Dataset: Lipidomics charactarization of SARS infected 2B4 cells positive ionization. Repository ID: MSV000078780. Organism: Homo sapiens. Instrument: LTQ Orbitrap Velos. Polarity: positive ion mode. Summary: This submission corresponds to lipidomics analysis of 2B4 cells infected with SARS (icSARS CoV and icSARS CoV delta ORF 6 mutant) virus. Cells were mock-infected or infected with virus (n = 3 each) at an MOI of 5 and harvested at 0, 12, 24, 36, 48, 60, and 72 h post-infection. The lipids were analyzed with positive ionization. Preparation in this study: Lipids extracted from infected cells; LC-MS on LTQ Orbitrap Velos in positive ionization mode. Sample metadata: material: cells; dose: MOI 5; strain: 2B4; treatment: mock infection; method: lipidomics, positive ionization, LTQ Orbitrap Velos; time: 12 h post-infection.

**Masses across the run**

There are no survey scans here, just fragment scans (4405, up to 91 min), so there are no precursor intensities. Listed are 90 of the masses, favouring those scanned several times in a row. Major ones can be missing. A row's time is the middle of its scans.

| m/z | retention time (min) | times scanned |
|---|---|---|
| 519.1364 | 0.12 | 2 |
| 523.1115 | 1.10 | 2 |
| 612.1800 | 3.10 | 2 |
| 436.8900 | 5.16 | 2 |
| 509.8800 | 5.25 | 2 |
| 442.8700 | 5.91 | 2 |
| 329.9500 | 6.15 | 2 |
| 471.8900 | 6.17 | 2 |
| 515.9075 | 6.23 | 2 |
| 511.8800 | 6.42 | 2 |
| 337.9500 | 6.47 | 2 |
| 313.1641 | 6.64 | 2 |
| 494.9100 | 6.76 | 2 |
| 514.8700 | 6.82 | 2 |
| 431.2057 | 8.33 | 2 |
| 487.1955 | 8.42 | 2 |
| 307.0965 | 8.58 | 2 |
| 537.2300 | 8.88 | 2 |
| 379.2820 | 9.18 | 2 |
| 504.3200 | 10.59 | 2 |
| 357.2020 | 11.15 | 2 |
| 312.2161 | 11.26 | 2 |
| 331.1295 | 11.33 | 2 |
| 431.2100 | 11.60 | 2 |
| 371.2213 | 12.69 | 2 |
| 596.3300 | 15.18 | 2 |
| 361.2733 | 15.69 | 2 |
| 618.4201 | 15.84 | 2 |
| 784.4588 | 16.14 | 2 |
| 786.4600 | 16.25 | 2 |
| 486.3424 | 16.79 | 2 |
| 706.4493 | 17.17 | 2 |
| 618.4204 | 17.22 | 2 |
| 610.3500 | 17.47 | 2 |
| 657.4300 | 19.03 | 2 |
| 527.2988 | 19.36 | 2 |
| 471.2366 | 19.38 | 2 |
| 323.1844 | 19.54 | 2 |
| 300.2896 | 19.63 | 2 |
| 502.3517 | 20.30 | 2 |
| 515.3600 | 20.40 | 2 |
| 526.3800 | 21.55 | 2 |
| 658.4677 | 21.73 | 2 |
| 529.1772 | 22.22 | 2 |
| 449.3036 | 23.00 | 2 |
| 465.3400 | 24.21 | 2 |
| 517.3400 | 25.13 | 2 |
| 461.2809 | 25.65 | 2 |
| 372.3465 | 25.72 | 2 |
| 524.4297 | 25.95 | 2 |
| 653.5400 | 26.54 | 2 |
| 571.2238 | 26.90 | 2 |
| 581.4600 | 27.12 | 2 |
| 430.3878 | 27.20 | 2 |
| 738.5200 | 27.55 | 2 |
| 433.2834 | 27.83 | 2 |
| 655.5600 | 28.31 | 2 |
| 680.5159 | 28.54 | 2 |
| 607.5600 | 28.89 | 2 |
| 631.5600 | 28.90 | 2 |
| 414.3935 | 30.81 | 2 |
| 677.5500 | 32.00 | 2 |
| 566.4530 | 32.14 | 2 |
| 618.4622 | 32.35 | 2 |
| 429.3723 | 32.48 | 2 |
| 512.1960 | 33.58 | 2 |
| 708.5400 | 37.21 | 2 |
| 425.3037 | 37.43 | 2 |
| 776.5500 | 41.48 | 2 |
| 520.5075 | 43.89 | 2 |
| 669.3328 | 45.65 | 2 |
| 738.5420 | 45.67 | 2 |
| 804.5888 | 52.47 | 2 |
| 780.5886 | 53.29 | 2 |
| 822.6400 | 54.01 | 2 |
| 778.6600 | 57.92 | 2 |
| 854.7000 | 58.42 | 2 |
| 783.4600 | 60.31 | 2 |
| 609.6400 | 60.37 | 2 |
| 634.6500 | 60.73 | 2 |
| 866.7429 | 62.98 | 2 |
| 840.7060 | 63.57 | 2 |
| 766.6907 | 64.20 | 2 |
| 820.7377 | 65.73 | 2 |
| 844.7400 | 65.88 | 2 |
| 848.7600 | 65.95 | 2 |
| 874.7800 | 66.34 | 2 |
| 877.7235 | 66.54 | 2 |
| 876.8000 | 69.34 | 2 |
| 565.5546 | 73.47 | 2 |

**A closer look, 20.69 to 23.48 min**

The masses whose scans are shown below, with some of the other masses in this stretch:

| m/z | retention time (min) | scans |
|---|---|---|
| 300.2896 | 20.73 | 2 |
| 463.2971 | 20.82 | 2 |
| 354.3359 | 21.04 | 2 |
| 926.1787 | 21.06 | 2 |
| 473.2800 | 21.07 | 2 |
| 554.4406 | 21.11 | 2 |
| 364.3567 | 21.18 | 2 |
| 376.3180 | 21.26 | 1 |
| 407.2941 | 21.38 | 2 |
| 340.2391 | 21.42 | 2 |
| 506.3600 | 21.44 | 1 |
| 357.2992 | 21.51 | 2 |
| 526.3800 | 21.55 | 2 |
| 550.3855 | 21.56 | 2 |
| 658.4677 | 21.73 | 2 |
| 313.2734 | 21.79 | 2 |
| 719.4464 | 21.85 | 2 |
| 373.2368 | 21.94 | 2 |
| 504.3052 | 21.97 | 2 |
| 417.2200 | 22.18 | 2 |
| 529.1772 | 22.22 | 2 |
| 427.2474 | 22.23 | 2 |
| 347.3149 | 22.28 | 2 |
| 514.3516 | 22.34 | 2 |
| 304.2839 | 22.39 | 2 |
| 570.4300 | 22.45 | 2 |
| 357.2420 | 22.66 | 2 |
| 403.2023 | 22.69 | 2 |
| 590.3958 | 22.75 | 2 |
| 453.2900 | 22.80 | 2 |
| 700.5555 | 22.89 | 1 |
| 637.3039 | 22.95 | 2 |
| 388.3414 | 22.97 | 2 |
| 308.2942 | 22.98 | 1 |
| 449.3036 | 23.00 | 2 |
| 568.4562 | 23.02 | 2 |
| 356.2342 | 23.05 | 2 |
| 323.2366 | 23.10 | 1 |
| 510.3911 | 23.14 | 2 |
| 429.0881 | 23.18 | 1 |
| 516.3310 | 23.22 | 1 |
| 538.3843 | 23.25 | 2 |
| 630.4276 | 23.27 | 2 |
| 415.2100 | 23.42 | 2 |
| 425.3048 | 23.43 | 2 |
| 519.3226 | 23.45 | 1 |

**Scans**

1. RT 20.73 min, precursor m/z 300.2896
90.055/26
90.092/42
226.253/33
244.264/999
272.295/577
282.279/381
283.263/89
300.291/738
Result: Fragments: 283.263 C18H35O2+, 282.279 C18H36NO+, 272.295 C17H38NO+, 244.264 C15H34NO+. Likely formula C18H37NO2 ([M+H]+, ion C18H38NO2+). Confidence 0.97.

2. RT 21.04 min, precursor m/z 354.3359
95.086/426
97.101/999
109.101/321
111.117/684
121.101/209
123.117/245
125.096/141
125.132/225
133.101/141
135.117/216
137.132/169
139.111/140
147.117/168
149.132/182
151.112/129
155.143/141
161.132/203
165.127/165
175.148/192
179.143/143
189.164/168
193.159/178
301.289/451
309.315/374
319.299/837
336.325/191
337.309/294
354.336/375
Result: Fragment formulas: 319.299 C22H39O+, 301.289 C22H37+, 111.117 C8H15+, 97.101 C7H13+. Likely formula C22H43NO2 ([M+H]+, ion C22H44NO2+). Confidence 0.71.

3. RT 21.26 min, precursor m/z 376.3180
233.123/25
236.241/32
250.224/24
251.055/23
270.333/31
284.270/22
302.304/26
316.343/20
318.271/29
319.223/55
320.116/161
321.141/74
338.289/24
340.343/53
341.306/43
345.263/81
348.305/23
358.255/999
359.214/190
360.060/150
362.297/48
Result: Best ion formula, uncertain: C22H43NNaO2+. This ion alone may not settle the call. Much of the strong signal is not assigned to this ion.

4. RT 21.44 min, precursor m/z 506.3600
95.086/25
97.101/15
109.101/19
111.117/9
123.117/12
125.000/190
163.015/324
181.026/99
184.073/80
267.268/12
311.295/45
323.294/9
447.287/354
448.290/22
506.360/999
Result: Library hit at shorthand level: LPC O-18:2 | C26H52NO6P | [M+H]+. Compound class: ether lysophosphatidylcholine.

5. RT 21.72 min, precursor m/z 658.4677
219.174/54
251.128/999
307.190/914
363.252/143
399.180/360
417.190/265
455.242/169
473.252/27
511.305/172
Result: Assigned product ions: 417.190 C23H29O7+, 363.252 C22H35O4+, 307.190 C18H27O4+, 251.128 C14H19O4+. Likely formula C39H60O7 ([M+NH4]+, ion C39H64NO7+). Confidence 0.91. Likely class: Benzene and substituted derivatives.
Chance of each structure for C39H60O7 [M+NH4]+:
  CC(CO)(COC(=O)CCc1cc(C(C)(C)C)c(O)c(C(C)(C)C)c1)COC(=O)CCc1cc(C(C)(C)C)c(O)c(C(C)(C)C)c1 (in silico) (0.16)
  not listed (0.84)

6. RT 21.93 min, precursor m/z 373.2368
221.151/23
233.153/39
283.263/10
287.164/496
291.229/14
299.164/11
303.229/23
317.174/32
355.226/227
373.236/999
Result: Assigned product ions: 355.226 C23H31O3+, 287.164 C18H23O3+. The ion is C23H33O4+. Confidence 0.99.

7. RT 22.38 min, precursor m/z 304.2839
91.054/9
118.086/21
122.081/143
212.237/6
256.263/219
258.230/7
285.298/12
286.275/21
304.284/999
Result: The ion is C17H38NO3+. Confidence 1.00. Likely class: Organonitrogen compounds.

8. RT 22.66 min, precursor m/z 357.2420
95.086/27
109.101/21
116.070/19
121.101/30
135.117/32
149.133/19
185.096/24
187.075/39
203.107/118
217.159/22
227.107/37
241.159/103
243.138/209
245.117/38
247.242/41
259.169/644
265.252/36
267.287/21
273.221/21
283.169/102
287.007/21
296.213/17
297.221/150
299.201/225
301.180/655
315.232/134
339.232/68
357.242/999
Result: Peaks explained: 315.232 C21H31O2+, 301.180 C19H25O3+, 299.201 C20H27O2+, 297.221 C21H29O+, 259.169 C17H23O2+, 243.138 C16H19O2+. The ion is C23H33O3+. Confidence 0.99.

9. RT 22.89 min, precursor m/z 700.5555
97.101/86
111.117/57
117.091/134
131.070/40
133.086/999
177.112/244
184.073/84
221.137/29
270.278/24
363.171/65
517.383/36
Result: Likely formula C36H74O11 ([M+NH4]+, ion C36H78NO11+). Confidence 0.97. Likely class: Organooxygen compounds.
Chance of each structure for C36H74O11 [M+NH4]+:
  CCCCCCCCCCCCCCCCOCCOCCOCCOCCOCCOCCOCCOCCOCCOCCO (0.50)
  not listed (0.50)

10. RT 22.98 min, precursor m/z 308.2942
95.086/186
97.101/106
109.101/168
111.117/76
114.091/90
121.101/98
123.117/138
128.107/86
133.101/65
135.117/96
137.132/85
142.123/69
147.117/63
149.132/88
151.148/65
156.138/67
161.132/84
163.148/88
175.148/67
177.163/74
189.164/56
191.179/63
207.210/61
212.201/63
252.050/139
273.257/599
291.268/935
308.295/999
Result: The ion is C20H38NO+. Confidence 0.99.

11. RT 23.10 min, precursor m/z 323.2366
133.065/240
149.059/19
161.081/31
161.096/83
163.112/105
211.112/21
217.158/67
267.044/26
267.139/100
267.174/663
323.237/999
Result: The ion is C23H31O+. Confidence 0.99. Likely class: Benzene and substituted derivatives.

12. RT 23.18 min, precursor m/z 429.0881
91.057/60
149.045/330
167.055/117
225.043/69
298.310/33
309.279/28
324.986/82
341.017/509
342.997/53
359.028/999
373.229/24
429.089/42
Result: Reads as siloxane background ion. Confidence 0.95.

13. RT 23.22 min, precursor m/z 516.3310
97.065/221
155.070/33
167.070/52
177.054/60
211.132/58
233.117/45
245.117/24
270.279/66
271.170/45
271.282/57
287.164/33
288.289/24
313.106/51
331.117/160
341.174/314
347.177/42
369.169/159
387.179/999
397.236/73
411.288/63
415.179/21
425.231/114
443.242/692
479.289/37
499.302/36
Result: Likely formula C30H42O6 ([M+NH4]+, ion C30H46NO6+). Confidence 0.81.

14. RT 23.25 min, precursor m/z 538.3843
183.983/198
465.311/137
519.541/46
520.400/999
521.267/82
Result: The ion is C27H57NO7P+. This scan alone may not settle the call. Much of the strong signal is not assigned to this ion.

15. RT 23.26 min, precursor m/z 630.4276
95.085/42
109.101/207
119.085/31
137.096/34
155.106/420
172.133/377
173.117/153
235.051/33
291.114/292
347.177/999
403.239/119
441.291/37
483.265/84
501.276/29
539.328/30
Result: Best ion formula, uncertain: C37H61NO5P+. Confidence 0.66.

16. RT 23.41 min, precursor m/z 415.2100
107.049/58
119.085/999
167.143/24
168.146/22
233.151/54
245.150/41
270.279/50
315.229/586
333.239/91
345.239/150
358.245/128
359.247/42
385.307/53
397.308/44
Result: Best ion formula, uncertain: C24H31O6+. This scan alone may not settle the call. Confidence 0.69.
Chance of each structure:
  Schizandrin, COc1cc2c(c(OC)c1OC)-c1c(cc(OC)c(OC)c1OC)CC(C)(O)C(C)C2 as [M+H-H2O]+ (0.14)
  CCc1ccc(C2OC3COC(c4ccc(CC)cc4)OC3C(C(O)CO)O2)cc1 as [M+H]+ (0.06)
  not listed (0.80)

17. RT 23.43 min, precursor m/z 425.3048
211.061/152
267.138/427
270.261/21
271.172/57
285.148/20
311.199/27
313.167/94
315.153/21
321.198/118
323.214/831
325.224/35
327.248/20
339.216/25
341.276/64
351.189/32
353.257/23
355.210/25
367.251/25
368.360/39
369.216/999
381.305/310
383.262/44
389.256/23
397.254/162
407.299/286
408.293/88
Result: The ion is C28H41O3+. This scan alone may not settle the call. Much of the strong signal is not assigned to this ion.

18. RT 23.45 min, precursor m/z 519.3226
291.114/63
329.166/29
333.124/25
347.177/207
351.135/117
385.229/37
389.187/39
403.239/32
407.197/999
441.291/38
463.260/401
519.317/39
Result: Neutral losses: C4H8 to 463.260. Ranked ion formulas (unconfirmed): C30H48O5P+ 0.48.

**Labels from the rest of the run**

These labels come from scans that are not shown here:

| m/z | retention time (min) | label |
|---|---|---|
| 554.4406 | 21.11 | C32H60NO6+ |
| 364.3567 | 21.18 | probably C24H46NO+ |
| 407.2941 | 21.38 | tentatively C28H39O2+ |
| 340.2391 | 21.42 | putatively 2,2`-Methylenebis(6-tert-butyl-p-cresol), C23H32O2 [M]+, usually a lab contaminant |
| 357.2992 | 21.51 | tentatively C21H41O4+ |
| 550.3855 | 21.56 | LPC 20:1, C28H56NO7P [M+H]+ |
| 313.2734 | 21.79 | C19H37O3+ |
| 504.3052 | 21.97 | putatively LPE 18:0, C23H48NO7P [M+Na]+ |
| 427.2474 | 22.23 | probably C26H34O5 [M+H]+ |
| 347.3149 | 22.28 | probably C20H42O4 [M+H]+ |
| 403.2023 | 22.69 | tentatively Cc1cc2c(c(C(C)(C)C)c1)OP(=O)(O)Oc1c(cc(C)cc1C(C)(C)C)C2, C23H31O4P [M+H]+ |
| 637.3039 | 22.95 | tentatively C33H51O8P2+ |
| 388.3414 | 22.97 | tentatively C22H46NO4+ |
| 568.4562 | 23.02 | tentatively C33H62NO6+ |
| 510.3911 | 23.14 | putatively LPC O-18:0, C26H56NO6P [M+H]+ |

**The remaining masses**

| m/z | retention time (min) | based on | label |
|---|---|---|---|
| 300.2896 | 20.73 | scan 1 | probably C18H37NO2 [M+H]+ |
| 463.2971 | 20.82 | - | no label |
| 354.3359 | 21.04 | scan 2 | probably C22H43NO2 [M+H]+ |
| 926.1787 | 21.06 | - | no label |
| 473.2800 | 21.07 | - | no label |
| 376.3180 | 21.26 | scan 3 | tentatively C22H43NNaO2+ (the spectrum may be mixed) |
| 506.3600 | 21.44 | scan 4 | putatively LPC O-18:2, C26H52NO6P [M+H]+ |
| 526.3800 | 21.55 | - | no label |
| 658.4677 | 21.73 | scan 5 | probably C39H60O7 [M+NH4]+ |
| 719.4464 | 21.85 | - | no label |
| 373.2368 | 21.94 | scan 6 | C23H33O4+ |
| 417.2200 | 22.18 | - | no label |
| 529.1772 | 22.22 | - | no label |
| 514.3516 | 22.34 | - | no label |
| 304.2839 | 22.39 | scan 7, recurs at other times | C17H38NO3+ (perhaps background, or a peak's tail) |
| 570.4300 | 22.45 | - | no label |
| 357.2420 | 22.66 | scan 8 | C23H33O3+ |
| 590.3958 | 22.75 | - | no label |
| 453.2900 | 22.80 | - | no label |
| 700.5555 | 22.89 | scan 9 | probably C36H74O11 [M+NH4]+ |
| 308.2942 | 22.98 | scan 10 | C20H38NO+ |
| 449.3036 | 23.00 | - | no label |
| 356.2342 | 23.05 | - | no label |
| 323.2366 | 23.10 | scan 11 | C23H31O+ |
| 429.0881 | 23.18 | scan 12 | probably a siloxane background ion |
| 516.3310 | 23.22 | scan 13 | probably C30H42O6 [M+NH4]+ |
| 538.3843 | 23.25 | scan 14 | probably C27H57NO7P+ (the spectrum may be mixed) |
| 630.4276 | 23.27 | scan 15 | tentatively C37H61NO5P+ |
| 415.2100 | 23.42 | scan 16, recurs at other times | tentatively C24H31O6+ (perhaps background, or a peak's tail) |
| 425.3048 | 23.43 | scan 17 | probably C28H41O3+ (the spectrum may be mixed) |
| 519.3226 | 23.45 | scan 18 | no label |